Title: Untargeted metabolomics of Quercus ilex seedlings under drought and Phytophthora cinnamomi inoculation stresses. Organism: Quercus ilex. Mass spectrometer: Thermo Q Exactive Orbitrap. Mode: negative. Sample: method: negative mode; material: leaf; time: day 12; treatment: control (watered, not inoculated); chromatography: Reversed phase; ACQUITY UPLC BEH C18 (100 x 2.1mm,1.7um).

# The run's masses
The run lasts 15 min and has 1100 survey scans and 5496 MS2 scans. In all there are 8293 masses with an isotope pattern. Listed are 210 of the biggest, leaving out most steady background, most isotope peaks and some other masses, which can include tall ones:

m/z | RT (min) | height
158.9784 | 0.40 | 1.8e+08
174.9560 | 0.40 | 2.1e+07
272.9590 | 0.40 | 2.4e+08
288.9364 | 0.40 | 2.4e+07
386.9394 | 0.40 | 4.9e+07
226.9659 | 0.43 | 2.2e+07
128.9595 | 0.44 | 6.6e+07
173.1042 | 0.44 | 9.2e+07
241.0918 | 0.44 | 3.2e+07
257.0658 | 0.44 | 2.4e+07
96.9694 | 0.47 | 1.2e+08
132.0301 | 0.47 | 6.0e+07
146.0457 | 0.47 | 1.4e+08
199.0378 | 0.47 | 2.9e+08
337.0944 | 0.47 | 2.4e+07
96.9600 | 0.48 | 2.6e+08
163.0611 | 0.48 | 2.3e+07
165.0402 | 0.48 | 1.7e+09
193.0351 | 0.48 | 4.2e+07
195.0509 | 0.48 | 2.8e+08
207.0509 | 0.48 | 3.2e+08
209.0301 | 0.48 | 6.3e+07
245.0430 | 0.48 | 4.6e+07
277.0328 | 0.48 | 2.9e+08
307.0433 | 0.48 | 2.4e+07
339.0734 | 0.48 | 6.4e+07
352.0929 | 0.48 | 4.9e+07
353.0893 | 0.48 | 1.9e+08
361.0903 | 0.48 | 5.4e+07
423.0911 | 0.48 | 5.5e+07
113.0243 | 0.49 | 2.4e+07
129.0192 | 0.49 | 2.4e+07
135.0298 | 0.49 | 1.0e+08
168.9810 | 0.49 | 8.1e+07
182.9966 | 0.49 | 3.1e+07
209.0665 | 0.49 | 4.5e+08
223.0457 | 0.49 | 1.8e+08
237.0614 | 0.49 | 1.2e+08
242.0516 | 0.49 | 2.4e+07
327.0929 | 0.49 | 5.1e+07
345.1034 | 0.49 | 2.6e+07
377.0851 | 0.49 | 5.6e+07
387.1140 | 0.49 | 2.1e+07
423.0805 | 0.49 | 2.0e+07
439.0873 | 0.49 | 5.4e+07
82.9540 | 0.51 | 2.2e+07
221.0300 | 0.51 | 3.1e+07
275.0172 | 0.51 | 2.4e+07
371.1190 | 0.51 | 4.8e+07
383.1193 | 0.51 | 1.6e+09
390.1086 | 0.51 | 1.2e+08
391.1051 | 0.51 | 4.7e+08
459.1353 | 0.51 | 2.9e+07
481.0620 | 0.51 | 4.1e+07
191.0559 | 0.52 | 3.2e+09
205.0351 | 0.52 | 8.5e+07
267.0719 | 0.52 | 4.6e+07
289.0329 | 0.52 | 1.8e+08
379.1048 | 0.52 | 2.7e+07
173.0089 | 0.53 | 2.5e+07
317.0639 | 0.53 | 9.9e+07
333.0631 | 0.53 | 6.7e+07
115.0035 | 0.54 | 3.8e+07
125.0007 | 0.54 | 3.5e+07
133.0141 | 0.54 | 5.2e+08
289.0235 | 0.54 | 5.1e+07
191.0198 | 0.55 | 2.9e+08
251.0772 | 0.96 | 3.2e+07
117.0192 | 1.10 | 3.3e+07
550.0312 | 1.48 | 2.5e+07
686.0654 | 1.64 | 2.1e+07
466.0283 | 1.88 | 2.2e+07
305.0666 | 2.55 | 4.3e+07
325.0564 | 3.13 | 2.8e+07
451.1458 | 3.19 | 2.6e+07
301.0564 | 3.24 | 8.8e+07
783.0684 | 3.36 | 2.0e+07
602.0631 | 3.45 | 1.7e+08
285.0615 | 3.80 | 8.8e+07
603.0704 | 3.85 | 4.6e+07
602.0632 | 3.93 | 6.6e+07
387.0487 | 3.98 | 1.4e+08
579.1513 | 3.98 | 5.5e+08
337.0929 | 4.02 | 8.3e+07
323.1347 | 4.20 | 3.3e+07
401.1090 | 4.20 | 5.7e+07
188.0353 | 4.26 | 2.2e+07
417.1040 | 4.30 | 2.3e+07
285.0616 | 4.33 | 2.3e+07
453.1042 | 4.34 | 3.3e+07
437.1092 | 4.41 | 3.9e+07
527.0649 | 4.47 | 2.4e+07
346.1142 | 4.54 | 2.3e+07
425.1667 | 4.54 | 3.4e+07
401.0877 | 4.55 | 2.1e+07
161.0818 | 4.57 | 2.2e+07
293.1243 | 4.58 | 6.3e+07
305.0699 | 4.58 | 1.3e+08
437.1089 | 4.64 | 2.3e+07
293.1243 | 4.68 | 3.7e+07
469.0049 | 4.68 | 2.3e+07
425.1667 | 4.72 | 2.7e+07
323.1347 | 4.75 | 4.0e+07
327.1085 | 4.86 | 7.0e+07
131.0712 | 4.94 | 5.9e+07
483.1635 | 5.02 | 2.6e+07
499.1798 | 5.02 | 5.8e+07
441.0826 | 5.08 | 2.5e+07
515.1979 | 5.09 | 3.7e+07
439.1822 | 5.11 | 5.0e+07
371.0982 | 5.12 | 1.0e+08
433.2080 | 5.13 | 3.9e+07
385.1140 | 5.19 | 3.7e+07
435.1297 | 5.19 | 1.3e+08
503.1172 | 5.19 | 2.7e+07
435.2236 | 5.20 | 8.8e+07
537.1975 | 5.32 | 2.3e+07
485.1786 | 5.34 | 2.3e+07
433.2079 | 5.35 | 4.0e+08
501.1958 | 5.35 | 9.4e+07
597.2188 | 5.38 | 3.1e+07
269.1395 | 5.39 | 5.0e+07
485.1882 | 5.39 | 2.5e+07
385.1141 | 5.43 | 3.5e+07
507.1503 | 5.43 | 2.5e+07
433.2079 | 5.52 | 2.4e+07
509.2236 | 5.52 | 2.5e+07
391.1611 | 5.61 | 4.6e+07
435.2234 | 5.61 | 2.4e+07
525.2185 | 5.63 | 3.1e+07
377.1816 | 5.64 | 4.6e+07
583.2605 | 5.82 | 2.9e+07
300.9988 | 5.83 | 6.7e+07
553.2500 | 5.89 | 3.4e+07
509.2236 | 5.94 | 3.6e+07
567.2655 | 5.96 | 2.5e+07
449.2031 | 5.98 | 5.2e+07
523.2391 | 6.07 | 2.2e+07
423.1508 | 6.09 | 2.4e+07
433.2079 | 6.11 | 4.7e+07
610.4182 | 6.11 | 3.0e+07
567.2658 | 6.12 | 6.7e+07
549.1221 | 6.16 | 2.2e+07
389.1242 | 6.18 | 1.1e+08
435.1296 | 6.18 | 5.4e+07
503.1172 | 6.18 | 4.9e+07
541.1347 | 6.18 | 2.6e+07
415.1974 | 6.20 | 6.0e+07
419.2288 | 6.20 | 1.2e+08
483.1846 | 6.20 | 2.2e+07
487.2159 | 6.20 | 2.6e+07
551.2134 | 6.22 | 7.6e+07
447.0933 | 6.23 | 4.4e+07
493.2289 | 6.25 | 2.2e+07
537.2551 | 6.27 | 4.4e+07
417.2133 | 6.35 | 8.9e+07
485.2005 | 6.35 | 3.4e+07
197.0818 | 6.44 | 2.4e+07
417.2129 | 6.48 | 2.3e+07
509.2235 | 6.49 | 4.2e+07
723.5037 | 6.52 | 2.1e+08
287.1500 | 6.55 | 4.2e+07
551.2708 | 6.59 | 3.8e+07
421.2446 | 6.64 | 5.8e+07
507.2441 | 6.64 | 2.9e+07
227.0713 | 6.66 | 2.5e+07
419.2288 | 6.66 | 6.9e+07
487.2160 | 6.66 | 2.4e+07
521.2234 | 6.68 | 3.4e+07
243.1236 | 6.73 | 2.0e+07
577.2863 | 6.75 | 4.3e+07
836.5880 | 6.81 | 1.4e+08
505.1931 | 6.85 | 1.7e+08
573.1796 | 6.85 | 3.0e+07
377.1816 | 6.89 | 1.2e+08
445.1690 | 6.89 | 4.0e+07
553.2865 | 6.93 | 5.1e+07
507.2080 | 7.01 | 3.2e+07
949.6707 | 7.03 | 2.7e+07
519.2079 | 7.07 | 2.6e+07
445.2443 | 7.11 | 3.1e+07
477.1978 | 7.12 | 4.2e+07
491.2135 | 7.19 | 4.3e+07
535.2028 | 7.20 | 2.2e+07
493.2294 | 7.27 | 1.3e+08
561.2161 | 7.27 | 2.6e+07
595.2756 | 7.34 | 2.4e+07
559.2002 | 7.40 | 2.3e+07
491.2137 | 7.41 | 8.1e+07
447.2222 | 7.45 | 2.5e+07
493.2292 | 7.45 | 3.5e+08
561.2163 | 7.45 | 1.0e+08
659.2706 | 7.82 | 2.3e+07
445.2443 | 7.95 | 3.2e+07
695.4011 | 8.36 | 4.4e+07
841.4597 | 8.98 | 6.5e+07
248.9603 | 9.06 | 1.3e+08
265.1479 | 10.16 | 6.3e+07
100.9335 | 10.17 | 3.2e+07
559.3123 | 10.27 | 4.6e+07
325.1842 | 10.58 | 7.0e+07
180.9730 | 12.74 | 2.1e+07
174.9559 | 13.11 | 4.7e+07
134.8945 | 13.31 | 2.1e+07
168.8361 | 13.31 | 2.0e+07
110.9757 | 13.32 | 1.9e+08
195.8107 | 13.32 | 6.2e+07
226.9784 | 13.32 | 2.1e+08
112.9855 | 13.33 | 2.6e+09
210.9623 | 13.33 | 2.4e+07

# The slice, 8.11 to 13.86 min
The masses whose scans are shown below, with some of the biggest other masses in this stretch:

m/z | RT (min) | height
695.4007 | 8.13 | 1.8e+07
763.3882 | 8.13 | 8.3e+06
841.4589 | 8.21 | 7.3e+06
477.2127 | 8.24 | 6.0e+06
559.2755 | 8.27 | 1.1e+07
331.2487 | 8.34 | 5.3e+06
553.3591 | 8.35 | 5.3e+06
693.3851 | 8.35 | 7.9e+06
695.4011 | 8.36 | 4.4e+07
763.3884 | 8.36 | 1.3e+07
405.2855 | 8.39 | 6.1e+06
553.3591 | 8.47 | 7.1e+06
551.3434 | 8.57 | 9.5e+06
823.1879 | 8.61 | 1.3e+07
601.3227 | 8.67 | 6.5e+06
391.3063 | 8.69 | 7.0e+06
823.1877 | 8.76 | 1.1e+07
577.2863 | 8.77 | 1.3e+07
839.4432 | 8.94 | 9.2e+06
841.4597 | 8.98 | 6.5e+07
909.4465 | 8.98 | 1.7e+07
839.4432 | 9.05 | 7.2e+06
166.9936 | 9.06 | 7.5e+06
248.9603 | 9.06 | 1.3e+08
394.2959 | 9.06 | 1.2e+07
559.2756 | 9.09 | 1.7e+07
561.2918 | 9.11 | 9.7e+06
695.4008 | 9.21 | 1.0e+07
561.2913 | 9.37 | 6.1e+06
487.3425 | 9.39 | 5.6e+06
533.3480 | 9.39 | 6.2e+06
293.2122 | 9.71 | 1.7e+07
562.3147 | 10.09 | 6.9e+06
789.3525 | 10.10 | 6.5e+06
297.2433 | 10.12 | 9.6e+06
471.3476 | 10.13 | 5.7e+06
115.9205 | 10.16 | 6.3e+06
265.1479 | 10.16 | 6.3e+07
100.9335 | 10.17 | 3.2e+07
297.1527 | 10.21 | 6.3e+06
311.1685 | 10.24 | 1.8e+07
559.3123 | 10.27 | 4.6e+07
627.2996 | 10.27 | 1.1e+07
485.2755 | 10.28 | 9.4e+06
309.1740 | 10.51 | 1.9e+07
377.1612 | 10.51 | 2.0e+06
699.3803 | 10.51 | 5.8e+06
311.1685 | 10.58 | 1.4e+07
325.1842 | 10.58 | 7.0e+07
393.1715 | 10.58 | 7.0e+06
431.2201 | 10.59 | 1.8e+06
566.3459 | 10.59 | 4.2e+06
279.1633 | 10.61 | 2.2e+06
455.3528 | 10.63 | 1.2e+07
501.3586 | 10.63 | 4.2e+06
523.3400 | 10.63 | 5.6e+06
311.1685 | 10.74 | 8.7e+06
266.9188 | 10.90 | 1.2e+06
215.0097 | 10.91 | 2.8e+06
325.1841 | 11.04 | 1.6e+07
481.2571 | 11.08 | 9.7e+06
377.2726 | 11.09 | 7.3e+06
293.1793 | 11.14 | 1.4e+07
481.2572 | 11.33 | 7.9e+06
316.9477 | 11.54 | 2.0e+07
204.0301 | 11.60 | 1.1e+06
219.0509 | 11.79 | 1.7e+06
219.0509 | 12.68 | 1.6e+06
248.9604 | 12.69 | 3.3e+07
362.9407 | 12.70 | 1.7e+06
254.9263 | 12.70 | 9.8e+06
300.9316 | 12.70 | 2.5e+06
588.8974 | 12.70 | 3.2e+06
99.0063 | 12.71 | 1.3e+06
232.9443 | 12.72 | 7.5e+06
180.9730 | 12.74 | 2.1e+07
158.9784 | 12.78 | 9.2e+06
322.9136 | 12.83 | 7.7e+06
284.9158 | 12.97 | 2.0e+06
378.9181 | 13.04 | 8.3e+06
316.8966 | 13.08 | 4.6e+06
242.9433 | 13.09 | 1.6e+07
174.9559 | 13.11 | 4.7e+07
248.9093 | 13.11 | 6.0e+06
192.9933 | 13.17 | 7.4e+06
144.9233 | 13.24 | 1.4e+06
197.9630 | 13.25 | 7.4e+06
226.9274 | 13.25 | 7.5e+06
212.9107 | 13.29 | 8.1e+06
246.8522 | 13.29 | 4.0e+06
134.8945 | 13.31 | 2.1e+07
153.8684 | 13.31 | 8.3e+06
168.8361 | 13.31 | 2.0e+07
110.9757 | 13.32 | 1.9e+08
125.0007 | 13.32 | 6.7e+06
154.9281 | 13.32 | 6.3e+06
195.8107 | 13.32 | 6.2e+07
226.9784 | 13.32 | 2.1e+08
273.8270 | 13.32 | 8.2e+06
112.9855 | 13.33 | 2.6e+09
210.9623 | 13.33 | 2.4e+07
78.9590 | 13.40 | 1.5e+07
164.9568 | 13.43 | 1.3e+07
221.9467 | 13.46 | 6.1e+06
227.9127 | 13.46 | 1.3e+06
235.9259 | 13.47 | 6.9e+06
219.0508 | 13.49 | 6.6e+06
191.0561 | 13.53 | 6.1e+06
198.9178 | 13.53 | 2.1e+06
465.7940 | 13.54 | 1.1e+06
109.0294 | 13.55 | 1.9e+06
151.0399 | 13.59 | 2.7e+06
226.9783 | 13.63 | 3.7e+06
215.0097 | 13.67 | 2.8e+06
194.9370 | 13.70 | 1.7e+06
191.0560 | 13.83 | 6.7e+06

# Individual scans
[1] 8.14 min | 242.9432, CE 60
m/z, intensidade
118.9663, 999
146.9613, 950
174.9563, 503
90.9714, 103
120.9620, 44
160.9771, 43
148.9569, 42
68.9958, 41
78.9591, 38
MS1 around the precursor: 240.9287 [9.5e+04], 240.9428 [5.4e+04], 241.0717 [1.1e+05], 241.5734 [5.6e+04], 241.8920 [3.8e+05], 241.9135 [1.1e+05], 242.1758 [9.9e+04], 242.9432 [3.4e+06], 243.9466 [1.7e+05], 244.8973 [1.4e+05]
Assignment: Likely inorganic or metal-containing ion. Estimated probability 0.80.

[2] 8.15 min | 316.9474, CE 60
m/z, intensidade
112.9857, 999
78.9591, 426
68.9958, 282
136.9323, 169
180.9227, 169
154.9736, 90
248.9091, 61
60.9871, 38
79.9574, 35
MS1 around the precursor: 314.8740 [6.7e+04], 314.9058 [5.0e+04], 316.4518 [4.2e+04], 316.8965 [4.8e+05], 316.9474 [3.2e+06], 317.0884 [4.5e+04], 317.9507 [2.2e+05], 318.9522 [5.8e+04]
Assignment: Likely inorganic or metal-containing ion. Estimated probability 0.80.

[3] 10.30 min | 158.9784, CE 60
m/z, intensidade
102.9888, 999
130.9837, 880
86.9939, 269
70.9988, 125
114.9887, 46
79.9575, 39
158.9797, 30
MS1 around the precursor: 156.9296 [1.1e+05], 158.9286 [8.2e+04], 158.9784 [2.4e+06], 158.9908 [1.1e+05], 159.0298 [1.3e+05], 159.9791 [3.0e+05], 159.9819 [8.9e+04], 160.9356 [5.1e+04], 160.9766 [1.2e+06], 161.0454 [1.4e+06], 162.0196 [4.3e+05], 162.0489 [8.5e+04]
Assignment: Likely magnesium adduct ion: MgC3H3O6-. Estimated probability 0.86.

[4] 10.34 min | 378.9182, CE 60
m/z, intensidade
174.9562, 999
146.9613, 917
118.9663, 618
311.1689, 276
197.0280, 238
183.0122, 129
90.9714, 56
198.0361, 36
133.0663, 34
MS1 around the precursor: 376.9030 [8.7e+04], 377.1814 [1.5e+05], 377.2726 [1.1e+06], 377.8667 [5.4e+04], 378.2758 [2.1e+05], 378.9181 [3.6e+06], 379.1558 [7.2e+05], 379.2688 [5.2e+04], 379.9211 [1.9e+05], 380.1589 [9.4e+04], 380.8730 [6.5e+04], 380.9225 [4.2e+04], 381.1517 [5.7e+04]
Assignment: Likely inorganic or metal-containing ion. Estimated probability 0.80.

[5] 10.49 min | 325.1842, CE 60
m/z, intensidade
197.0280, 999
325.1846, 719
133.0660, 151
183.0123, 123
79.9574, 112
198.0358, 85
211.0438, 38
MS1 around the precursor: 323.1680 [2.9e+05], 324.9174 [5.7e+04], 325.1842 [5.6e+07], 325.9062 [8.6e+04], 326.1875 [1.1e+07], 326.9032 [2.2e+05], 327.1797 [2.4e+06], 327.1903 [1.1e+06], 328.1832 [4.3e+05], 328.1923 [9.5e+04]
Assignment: Ion formula C18H29O3S-; adduct and structure open. Estimated probability 1.00. Class: Benzene and substituted derivatives.
Fragment ions: 325.1846: C18H29O3S- precursor; 197.0280: C9H9O3S- (C9H20 lost); 183.0123: C8H7O3S- (C10H22 lost); 133.0660: C9H9O- (C9H20O2S lost)

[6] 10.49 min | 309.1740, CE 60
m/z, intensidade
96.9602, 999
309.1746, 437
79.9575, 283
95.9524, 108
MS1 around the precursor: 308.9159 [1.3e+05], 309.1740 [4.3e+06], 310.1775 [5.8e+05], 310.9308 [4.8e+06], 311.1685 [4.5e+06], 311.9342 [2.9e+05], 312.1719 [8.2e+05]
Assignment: Ion formula C14H29O5S-; adduct and structure open. Estimated probability 1.00. Class: Organic sulfuric acids and derivatives.
Fragment ions: 309.1746: C14H29O5S- precursor; 96.9602: HO4S-

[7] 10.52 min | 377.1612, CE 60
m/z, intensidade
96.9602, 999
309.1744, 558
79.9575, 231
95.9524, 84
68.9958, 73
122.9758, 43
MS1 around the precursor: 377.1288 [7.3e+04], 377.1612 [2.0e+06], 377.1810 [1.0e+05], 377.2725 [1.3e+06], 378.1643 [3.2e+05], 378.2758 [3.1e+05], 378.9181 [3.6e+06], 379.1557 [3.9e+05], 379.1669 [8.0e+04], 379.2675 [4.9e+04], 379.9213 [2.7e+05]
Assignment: [M-H+HCOONa]- of C14H30O5S; a weak lead is C12-ae1s (tentative), CCCCCCCCCCCCOCCOS(=O)(=O)O or something close to it. Estimated probability 0.67. Class: Organic sulfuric acids and derivatives. This ion alone may not settle the call.
Fragment ions: 309.1744: C14H29O5S- (CHNaO2 lost); 122.9758: C2H3O4S-; 96.9602: HO4S-; 68.9958: CH2NaO2-

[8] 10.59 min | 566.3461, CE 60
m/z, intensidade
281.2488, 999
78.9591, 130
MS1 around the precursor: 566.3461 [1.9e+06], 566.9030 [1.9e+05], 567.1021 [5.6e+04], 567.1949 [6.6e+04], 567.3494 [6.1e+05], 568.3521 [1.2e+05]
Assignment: [M+HCOO]- of LPC 18:1, C26H52NO7P. Estimated probability 0.92.
Fragment ions: 281.2488: C18H33O2-; 78.9591: O3P-

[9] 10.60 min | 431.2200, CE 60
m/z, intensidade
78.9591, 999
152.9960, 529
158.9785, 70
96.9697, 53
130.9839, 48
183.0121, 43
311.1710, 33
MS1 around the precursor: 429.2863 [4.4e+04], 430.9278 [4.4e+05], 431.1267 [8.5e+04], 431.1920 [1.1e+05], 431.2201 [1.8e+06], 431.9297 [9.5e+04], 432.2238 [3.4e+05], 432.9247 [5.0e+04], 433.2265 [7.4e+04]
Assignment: [M-H]- of LPA 18:3, C21H37O7P. Estimated probability 0.95.
Fragment ions: 152.9960: C3H6O5P-; 96.9697: H2O4P-; 78.9591: O3P-

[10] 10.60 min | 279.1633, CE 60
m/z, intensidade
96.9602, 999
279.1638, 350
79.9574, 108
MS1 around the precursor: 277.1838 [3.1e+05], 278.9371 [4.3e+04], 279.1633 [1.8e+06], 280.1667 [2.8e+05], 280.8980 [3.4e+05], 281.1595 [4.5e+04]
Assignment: Likely calcium adduct ion: CaC15H27O2-. Estimated probability 0.83.

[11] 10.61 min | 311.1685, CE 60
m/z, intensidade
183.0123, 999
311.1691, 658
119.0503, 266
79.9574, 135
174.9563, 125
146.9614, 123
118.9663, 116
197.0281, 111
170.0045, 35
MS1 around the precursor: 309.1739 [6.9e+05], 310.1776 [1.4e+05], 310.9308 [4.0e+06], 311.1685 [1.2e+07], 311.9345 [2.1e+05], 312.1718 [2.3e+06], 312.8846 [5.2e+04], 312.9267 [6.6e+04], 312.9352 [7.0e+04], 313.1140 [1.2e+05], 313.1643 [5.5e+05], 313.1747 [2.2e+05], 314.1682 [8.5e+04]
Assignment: Ion formula C17H27O3S-; adduct and structure open. Estimated probability 1.00. Class: Benzene and substituted derivatives.
Fragment ions: 311.1691: C17H27O3S- precursor; 197.0281: C9H9O3S- (C8H18 lost); 183.0123: C8H7O3S- (C9H20 lost); 119.0503: C8H7O- (C9H20O2S lost)

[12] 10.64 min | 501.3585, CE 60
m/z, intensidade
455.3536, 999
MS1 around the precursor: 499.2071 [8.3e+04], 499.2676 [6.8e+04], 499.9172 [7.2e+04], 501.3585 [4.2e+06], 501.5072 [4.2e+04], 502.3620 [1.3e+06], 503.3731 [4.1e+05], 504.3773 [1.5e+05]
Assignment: Ion formula C31H49O5-; adduct and structure open. Estimated probability 1.00.
Fragment ions: 455.3536: C30H47O3- (CH2O2 lost)

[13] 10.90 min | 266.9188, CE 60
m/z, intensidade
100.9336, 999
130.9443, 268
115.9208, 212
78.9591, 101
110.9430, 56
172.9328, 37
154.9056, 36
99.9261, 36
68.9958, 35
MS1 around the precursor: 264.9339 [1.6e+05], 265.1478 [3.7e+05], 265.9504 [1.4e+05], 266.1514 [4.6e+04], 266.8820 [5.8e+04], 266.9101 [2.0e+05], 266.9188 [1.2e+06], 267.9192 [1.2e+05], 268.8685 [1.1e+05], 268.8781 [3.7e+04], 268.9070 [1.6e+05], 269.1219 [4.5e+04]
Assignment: Likely inorganic or metal-containing ion. Estimated probability 0.80.

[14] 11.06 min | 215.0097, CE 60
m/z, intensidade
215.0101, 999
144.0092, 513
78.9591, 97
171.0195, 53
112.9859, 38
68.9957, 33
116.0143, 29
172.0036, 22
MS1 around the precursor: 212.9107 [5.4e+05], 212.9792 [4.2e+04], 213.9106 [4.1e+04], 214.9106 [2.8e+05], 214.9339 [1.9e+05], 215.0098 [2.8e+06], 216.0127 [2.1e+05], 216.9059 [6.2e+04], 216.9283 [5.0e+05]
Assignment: Ion formula probably C10H3N2O4-. This spectrum alone may not be enough to confirm it. Estimated probability 0.84.
Possible structures for C10H4N2O4 [M-H]- (probability): pyrrolo[3,4-f]isoindole-1,3,5,7-tetrone, O=c1[nH]c(=O)c2cc3c(=O)[nH]c(=O)c3cc12, p=31%; pyrrolo[3,4-e]isoindole-1,3,6,8-tetrone, O=c1[nH]c(=O)c2c1ccc1c(=O)[nH]c(=O)c12, p=6%; [1,3]oxazino[4,5-g][3,1]benzoxazine-4,9-dione, O=c1ocnc2cc3c(=O)ocnc3cc12, p=4%; 3,5-diiminofuro[3,4-f][2]benzofuran-1,7-dione, N=c1oc(=O)c2cc3c(=O)oc(=N)c3cc12, p=4%; something else, p=55%

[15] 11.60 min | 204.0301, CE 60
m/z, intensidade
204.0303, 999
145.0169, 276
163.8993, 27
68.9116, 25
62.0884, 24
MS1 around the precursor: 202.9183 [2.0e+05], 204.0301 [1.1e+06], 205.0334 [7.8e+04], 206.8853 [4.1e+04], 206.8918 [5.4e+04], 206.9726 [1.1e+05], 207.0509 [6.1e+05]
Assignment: Ion C10H6NO4-, likely [M-H]- of C10H7NO4; structure open. Estimated probability 0.79.

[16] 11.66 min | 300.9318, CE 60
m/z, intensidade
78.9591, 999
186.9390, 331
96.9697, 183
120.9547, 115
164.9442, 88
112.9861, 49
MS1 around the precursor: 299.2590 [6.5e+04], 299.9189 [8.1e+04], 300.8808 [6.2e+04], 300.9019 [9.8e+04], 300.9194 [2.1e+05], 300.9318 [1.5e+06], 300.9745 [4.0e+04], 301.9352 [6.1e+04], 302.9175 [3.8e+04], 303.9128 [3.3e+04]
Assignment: Likely inorganic or metal-containing ion. Estimated probability 0.80.

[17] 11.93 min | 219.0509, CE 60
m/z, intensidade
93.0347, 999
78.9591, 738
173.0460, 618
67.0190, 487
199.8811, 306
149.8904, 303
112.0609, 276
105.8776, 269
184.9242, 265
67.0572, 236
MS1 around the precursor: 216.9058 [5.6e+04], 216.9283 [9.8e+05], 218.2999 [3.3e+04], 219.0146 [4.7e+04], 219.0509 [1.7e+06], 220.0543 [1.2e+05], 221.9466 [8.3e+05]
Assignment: Ion formula C8H11O7-; adduct and structure open. This scan alone may not settle the call. Much of the strong signal is not assigned to this ion.

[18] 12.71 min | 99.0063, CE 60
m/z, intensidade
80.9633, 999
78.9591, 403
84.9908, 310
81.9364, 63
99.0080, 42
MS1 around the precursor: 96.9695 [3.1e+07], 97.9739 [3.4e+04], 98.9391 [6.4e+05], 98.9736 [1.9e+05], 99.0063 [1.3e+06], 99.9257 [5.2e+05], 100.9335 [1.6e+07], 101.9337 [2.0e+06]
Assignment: Likely inorganic or metal-containing ion. Estimated probability 0.80.

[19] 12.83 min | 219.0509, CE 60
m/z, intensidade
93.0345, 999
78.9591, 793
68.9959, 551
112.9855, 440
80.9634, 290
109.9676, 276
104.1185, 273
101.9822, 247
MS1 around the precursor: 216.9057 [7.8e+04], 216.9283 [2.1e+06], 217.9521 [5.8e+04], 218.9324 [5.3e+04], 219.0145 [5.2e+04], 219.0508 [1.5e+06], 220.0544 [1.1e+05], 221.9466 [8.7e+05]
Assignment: Ion formula probably C8H11O7-. Much of the strong signal is not assigned to this ion.

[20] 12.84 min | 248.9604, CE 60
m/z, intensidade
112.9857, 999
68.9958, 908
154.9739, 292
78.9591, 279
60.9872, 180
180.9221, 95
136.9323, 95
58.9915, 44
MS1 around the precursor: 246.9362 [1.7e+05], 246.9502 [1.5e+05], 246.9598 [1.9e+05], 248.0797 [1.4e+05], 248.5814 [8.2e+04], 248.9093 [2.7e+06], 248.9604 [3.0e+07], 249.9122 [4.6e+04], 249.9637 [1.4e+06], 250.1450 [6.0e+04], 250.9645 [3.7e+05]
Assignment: Likely inorganic or metal-containing ion. Estimated probability 0.80.

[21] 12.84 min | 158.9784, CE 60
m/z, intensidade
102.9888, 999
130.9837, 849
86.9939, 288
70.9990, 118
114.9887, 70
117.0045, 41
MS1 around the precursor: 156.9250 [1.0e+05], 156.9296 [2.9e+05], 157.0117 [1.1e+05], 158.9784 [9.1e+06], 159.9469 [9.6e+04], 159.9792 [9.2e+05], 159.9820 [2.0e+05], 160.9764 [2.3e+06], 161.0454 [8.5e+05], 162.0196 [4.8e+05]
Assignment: Likely magnesium adduct ion: MgC3H3O6-. Estimated probability 0.86.

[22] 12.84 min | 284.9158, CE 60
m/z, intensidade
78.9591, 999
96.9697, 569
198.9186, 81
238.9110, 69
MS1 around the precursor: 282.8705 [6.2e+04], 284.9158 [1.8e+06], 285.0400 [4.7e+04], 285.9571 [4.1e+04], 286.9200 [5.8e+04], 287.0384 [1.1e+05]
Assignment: Likely inorganic or metal-containing ion. Estimated probability 0.80.

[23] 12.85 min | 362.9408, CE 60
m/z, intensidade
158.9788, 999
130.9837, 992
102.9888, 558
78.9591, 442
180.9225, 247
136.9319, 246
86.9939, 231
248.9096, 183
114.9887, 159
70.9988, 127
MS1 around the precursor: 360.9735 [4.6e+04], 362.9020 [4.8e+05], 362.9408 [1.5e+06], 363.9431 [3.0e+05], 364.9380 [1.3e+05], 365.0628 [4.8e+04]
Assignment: Likely inorganic or metal-containing ion. Estimated probability 0.80.

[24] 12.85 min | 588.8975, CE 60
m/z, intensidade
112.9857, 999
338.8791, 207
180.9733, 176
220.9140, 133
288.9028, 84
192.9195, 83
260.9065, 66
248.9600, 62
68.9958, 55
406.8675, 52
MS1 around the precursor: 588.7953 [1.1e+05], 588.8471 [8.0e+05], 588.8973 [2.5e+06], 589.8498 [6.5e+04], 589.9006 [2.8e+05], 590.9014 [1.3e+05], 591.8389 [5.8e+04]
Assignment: Likely inorganic or metal-containing ion. Estimated probability 0.80.

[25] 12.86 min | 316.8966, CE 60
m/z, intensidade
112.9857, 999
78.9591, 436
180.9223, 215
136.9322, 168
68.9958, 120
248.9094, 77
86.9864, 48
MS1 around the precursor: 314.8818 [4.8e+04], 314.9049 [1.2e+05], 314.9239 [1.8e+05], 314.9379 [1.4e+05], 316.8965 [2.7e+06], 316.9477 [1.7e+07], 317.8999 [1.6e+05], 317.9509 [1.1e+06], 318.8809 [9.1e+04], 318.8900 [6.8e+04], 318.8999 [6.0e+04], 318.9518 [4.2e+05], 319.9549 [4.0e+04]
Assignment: Likely inorganic or metal-containing ion. Estimated probability 0.80. The spectrum may be mixed.

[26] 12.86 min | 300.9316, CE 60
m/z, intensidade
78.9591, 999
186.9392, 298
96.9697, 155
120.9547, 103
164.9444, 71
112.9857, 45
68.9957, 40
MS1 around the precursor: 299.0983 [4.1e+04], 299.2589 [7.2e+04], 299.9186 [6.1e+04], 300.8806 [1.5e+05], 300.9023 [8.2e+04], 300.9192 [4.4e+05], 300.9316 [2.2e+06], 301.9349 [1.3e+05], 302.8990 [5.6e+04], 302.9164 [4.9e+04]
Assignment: Likely inorganic or metal-containing ion. Estimated probability 0.80.

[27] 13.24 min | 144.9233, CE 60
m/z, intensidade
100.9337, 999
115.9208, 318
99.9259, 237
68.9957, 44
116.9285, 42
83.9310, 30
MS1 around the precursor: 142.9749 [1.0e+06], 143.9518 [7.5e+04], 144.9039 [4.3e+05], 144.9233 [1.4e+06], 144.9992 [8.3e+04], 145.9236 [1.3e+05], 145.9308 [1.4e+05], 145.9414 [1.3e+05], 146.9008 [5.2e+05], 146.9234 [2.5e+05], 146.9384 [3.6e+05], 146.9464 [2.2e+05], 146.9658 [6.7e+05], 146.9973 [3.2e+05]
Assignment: Likely inorganic or metal-containing ion. Estimated probability 0.80.

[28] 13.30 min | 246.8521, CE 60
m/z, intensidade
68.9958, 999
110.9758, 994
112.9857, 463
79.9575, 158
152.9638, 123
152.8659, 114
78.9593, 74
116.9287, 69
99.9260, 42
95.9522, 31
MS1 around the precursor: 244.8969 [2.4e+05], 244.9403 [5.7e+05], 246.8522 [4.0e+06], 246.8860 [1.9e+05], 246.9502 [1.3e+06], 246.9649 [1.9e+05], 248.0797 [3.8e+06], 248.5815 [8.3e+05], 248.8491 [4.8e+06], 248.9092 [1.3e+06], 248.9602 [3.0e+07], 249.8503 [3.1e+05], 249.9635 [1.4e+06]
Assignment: Likely inorganic or metal-containing ion. Estimated probability 0.80.

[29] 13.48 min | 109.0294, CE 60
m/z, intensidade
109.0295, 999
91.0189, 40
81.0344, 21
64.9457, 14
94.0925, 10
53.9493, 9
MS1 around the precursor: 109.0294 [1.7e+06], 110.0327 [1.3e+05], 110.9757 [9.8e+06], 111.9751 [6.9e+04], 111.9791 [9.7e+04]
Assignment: Ion C6H5O2-, likely [M-H]- of C6H6O2; structure open. Estimated probability 0.98.
Fragment ions: 109.0295: C6H5O2- precursor; 81.0344: C5H5O- (CO lost)
Possible structures for C6H6O2 [M-H]- (probability): Catechol, Oc1ccccc1O, p=36%; cyclohex-4-ene-1,3-dione, O=C1C=CCC(=O)C1, p=4%; something else, p=60%

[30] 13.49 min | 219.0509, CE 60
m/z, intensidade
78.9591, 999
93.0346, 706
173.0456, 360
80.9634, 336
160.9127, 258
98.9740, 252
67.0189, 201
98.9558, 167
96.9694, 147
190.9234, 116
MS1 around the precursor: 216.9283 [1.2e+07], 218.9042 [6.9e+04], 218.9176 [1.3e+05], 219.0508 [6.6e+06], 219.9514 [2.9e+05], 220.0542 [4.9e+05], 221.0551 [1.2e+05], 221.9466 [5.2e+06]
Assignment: Ion formula C8H11O7-; adduct and structure open. Much of the strong signal is not assigned to this ion.

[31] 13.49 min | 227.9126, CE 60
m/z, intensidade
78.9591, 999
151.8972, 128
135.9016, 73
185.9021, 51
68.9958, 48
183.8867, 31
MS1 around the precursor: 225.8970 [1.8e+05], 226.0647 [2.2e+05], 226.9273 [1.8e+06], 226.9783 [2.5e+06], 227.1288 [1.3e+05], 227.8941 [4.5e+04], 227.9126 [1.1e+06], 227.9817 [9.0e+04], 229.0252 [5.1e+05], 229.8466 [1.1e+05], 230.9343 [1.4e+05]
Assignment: Likely inorganic or metal-containing ion. Estimated probability 0.80.

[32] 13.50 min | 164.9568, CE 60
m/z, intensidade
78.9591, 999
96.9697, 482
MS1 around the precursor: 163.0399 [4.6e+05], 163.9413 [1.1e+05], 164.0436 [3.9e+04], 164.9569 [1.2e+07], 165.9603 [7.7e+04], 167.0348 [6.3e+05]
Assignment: [M+Na-2H]- of CH5O6P; a weak lead is dihydroxymethyl dihydrogen phosphate, O=P(O)(O)OC(O)O or something close to it. This ion alone may not settle the call. Estimated probability 0.50.
Fragment ions: 96.9697: H2O4P- (CHNaO2 lost); 78.9591: O3P- (CH3NaO3 lost)

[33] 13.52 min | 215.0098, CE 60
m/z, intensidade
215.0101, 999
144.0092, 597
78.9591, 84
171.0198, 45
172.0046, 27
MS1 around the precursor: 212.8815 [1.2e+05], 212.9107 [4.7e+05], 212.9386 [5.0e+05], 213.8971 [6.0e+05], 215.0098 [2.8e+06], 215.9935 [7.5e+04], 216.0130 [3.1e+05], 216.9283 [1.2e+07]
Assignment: Ion C10H3N2O4-, likely [M-H]- of C10H4N2O4; structure open. Estimated probability 0.99.
Possible structures for C10H4N2O4 [M-H]- (probability): pyrrolo[3,4-f]isoindole-1,3,5,7-tetrone, O=c1[nH]c(=O)c2cc3c(=O)[nH]c(=O)c3cc12, p=49%; pyrrolo[3,4-e]isoindole-1,3,6,8-tetrone, O=c1[nH]c(=O)c2c1ccc1c(=O)[nH]c(=O)c12, p=11%; 3,5-diiminofuro[3,4-f][2]benzofuran-1,7-dione, N=c1oc(=O)c2cc3c(=O)oc(=N)c3cc12, p=4%; something else, p=36%

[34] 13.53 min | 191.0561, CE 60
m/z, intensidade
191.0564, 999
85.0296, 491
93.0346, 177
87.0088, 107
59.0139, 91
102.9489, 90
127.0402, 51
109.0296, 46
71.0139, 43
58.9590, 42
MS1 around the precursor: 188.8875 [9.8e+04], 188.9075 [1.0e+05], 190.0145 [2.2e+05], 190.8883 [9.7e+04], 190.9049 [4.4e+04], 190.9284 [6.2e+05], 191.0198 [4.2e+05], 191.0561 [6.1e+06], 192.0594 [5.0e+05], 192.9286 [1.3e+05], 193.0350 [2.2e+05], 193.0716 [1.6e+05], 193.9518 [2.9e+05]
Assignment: Putatively Quinic acid (C7H12O6, [M-H]-): O=C(O)C1(O)CC(O)C(O)C(O)C1.
Fragment ions: 191.0564: C7H11O6- precursor; 127.0402: C6H7O3- (CH2O2 + H2O lost); 109.0296: C6H5O2-; 93.0346: C6H5O-; 87.0088: C3H3O3- (C4H8O3 lost); 85.0296: C4H5O2- (C3H6O4 lost); 71.0139: C3H3O2- (C4H8O4 lost); 59.0139: C2H3O2- acetate or sugar cross-ring ion

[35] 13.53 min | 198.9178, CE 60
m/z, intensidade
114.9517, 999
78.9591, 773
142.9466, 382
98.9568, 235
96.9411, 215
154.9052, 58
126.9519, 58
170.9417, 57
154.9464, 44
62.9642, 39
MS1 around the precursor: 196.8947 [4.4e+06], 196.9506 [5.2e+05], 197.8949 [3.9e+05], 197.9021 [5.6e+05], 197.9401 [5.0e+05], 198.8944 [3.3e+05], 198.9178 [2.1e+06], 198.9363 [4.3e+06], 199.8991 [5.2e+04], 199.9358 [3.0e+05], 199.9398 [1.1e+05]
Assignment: Likely inorganic or metal-containing ion. Estimated probability 0.80. The spectrum may be mixed.

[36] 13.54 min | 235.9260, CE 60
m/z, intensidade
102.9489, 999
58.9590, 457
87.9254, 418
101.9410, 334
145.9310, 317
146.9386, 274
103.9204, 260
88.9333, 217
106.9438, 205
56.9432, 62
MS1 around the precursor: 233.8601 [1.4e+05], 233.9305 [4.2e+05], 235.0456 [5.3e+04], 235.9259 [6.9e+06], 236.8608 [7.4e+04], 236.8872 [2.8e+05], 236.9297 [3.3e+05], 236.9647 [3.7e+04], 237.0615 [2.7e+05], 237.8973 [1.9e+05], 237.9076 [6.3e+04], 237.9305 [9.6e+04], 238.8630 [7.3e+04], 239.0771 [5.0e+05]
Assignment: Likely inorganic or metal-containing ion. Estimated probability 0.80.

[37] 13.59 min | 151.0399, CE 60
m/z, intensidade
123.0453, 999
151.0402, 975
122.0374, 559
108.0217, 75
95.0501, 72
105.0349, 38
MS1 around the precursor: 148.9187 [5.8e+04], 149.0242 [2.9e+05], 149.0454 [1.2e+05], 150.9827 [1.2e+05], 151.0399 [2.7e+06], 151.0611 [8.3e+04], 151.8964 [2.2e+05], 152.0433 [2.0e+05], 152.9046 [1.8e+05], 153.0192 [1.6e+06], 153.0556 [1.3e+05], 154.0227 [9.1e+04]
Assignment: Ion formula C8H7O3-; adduct and structure open. Estimated probability 1.00.
Fragment ions: 151.0402: C8H7O3- precursor; 123.0453: C7H7O2- (CO lost); 122.0374: C7H6O2-•; 95.0501: C6H7O- (C2O2 lost)

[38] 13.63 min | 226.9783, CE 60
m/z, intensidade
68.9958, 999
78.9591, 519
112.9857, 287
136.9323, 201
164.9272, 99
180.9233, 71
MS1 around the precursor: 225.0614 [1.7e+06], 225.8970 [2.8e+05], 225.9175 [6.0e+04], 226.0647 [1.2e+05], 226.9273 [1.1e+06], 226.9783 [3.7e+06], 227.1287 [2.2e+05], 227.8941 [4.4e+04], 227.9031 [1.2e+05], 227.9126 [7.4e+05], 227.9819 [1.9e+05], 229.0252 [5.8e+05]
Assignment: Ion formula C4HF6O4-; adduct and structure open. Estimated probability 0.98. Class: Carboxylic acids and derivatives.
Fragment ions: 112.9857: C2F3O2- (C2HF3O2 lost); 68.9958: CF3- (C3HF3O4 lost)

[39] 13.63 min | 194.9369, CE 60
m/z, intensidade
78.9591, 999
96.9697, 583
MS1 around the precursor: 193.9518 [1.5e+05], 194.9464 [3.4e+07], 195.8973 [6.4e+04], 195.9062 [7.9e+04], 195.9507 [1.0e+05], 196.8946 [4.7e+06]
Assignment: Likely inorganic or metal-containing ion. Estimated probability 0.80. The spectrum may be mixed.

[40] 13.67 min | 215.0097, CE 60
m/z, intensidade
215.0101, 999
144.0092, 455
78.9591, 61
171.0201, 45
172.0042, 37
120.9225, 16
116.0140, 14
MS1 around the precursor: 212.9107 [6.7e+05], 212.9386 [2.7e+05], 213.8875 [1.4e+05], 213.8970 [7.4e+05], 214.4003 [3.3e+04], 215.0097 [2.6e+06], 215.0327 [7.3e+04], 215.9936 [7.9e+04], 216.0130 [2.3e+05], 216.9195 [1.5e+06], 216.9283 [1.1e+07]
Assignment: Ion C10H3N2O4-, likely [M-H]- of C10H4N2O4; structure open. Estimated probability 0.99.
Possible structures for C10H4N2O4 [M-H]- (probability): pyrrolo[3,4-f]isoindole-1,3,5,7-tetrone, O=c1[nH]c(=O)c2cc3c(=O)[nH]c(=O)c3cc12, p=49%; pyrrolo[3,4-e]isoindole-1,3,6,8-tetrone, O=c1[nH]c(=O)c2c1ccc1c(=O)[nH]c(=O)c12, p=11%; 3,5-diiminofuro[3,4-f][2]benzofuran-1,7-dione, N=c1oc(=O)c2cc3c(=O)oc(=N)c3cc12, p=4%; something else, p=36%

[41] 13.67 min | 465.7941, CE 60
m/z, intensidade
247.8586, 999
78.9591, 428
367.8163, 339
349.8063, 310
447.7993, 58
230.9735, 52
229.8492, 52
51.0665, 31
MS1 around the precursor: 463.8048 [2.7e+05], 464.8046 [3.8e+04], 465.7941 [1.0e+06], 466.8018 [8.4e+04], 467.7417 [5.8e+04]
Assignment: Likely inorganic or metal-containing ion. Estimated probability 0.80.

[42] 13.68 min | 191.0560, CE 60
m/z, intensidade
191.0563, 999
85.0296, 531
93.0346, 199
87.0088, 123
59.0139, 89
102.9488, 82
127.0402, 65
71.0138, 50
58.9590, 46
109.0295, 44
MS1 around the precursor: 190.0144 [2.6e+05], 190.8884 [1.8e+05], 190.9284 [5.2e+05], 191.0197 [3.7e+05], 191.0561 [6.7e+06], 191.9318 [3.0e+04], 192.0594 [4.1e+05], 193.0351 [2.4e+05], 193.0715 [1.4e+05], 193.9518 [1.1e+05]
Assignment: Level 2: Quinic acid | C7H12O6 | [M-H]- | O=C(O)C1(O)CC(O)C(O)C(O)C1.
Fragment ions: 191.0563: C7H11O6- precursor; 127.0402: C6H7O3- (CH2O2 + H2O lost); 109.0295: C6H5O2-; 93.0346: C6H5O-; 87.0088: C3H3O3- (C4H8O3 lost); 85.0296: C4H5O2- (C3H6O4 lost); 71.0138: C3H3O2- (C4H8O4 lost); 59.0139: C2H3O2- acetate or sugar cross-ring ion

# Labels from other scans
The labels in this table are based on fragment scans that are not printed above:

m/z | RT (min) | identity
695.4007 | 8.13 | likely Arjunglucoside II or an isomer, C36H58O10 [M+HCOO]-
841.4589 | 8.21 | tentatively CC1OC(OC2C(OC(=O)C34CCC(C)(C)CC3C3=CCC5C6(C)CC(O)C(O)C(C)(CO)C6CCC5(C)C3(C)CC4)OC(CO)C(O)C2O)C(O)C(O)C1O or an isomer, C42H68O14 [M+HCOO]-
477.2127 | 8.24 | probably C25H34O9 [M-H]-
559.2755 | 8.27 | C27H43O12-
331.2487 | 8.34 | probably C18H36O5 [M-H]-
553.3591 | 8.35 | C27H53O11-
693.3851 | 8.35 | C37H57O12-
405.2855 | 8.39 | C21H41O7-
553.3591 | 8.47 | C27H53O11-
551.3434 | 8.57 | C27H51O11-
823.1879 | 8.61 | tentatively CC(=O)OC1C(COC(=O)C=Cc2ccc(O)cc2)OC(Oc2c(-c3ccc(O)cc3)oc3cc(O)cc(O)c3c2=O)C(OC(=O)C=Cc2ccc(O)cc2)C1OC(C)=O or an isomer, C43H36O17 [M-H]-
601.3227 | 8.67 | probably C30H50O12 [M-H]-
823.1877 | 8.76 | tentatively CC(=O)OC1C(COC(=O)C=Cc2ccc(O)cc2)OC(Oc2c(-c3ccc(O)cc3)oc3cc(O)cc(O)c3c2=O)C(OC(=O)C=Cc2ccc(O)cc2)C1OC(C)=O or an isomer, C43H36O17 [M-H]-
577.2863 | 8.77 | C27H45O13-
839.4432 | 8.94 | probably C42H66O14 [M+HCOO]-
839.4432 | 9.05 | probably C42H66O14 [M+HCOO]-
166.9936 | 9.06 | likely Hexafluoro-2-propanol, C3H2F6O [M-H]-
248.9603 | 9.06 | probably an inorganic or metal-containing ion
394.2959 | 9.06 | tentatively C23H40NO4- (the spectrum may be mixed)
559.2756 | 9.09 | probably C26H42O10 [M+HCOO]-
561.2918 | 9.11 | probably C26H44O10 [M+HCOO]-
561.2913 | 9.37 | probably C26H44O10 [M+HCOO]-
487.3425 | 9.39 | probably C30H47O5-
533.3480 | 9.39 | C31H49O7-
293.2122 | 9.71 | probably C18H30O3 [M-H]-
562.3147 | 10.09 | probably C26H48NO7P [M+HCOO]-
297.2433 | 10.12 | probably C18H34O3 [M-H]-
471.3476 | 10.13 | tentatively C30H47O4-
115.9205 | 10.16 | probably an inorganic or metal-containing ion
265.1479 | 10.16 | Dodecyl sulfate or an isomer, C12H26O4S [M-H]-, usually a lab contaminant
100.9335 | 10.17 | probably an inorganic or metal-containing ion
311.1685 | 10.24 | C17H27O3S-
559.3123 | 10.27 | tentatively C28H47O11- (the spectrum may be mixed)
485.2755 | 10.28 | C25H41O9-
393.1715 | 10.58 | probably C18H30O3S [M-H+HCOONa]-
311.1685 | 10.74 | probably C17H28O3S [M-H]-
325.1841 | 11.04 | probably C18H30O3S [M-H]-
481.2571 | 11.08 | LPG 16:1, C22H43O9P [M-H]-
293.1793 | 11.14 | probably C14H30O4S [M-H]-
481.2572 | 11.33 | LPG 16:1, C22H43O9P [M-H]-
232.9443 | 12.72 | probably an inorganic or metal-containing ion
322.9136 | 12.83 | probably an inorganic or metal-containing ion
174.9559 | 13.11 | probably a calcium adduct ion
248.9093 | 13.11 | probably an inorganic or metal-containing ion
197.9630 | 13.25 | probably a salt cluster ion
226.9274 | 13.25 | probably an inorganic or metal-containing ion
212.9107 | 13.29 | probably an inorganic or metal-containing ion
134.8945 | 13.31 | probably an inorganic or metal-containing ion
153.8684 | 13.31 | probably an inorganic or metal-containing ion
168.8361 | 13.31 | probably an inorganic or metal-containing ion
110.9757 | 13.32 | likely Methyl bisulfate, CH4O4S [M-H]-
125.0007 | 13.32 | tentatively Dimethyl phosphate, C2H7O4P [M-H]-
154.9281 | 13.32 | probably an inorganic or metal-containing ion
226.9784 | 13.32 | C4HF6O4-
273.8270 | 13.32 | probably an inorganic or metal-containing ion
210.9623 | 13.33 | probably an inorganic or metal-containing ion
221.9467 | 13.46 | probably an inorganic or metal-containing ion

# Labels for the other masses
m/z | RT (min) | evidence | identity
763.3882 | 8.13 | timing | probably [M+HCOO+HCOONa]- of the molecule that gives 695.4007 (likely Arjunglucoside II or an isomer)
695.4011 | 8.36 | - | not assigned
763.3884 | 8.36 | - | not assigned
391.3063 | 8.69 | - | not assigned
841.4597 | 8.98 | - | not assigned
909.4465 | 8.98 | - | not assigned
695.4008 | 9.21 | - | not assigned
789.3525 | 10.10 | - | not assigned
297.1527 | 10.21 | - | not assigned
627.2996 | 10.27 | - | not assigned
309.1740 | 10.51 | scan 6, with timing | probably [M-H]- of the molecule that gives 377.1612 (tentatively C12-ae1s (tentative) or an isomer), usually a lab contaminant
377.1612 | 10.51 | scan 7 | tentatively C12-ae1s (tentative) or an isomer, C14H30O5S [M-H+HCOONa]-, usually a lab contaminant
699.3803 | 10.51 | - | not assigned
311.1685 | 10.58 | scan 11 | C17H27O3S-
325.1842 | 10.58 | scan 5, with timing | probably [M-H]- of the molecule that gives 393.1715 (C18H30O3S)
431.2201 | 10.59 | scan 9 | LPA 18:3, C21H37O7P [M-H]-
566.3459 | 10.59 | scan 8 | LPC 18:1, C26H52NO7P [M+HCOO]-
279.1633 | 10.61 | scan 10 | probably a calcium adduct ion
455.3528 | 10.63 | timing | probably [M-H]- of the molecule that gives 501.3586 (C30H48O3)
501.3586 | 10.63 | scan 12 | C31H49O5-, which with 455.3528 and 523.3400 fits [M+HCOO]- of C30H48O3
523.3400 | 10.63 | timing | probably [M-H+HCOONa]- of the molecule that gives 501.3586 (C30H48O3)
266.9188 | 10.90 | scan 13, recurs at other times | probably an inorganic or metal-containing ion (perhaps background, or a peak's tail)
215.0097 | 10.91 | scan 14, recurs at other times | tentatively C10H3N2O4- (perhaps background, or a peak's tail)
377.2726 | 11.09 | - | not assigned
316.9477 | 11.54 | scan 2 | probably an inorganic or metal-containing ion
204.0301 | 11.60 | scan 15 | probably C10H7NO4 [M-H]-
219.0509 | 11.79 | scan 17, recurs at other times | probably C8H11O7- (the spectrum may be mixed) (perhaps background, or a peak's tail)
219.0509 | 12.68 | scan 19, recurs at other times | tentatively C8H11O7- (the spectrum may be mixed) (perhaps background, or a peak's tail)
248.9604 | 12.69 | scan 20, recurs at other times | probably an inorganic or metal-containing ion (perhaps background, or a peak's tail)
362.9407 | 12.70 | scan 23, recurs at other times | probably an inorganic or metal-containing ion (perhaps background, or a peak's tail)
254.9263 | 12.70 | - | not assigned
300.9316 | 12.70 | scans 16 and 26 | probably an inorganic or metal-containing ion
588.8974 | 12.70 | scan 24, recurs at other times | probably an inorganic or metal-containing ion (perhaps background, or a peak's tail)
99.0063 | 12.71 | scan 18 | probably an inorganic or metal-containing ion
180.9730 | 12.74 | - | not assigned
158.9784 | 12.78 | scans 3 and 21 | probably a magnesium adduct ion
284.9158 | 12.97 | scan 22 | probably an inorganic or metal-containing ion
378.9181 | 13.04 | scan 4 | probably an inorganic or metal-containing ion
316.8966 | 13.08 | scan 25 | probably an inorganic or metal-containing ion
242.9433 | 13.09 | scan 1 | probably an inorganic or metal-containing ion
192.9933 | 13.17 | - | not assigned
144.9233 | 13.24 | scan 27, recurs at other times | probably an inorganic or metal-containing ion (perhaps background, or a peak's tail)
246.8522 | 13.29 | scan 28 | probably an inorganic or metal-containing ion
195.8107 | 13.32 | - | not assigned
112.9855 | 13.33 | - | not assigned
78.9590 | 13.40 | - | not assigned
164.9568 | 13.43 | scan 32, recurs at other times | tentatively dihydroxymethyl dihydrogen phosphate or an isomer, CH5O6P [M+Na-2H]- (perhaps background, or a peak's tail)
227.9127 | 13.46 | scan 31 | probably an inorganic or metal-containing ion
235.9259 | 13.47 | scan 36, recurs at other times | probably an inorganic or metal-containing ion (perhaps background, or a peak's tail)
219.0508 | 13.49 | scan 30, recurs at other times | probably C8H11O7- (the spectrum may be mixed) (perhaps background, or a peak's tail)
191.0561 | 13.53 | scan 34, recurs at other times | putatively Quinic acid, C7H12O6 [M-H]- (perhaps background, or a peak's tail)
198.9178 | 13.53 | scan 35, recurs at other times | probably an inorganic or metal-containing ion (perhaps background, or a peak's tail)
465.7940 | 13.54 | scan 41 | probably an inorganic or metal-containing ion
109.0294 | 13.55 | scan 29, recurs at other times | probably C6H6O2 [M-H]- (perhaps background, or a peak's tail)
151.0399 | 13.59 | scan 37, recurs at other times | C8H7O3- (perhaps background, or a peak's tail)
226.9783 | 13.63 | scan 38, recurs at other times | C4HF6O4- (perhaps background, or a peak's tail)
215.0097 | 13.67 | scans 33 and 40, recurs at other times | probably C10H4N2O4 [M-H]- (perhaps background, or a peak's tail)
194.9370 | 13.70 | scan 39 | probably an inorganic or metal-containing ion
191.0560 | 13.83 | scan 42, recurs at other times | putatively Quinic acid, C7H12O6 [M-H]- (perhaps background, or a peak's tail)

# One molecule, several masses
- At 8.13 min, 2 masses probably come from one molecule, likely Arjunglucoside II or an isomer (C36H58O10): 695.4007 [M+HCOO]- and 763.3882 [M+HCOO+HCOONa]-.
- At 10.51 min, 2 masses probably come from one molecule, tentatively C12-ae1s (tentative) or an isomer (C14H30O5S), usually a lab contaminant: 377.1612 [M-H+HCOONa]- and 309.1740 [M-H]-.
- At 10.58 min, 2 masses probably come from one molecule, C18H30O3S: 393.1715 [M-H+HCOONa]- and 325.1842 [M-H]-.
- At 10.63 min, 3 masses probably come from one molecule, C30H48O3: 501.3586 [M+HCOO]-, 455.3528 [M-H]- and 523.3400 [M-H+HCOONa]-.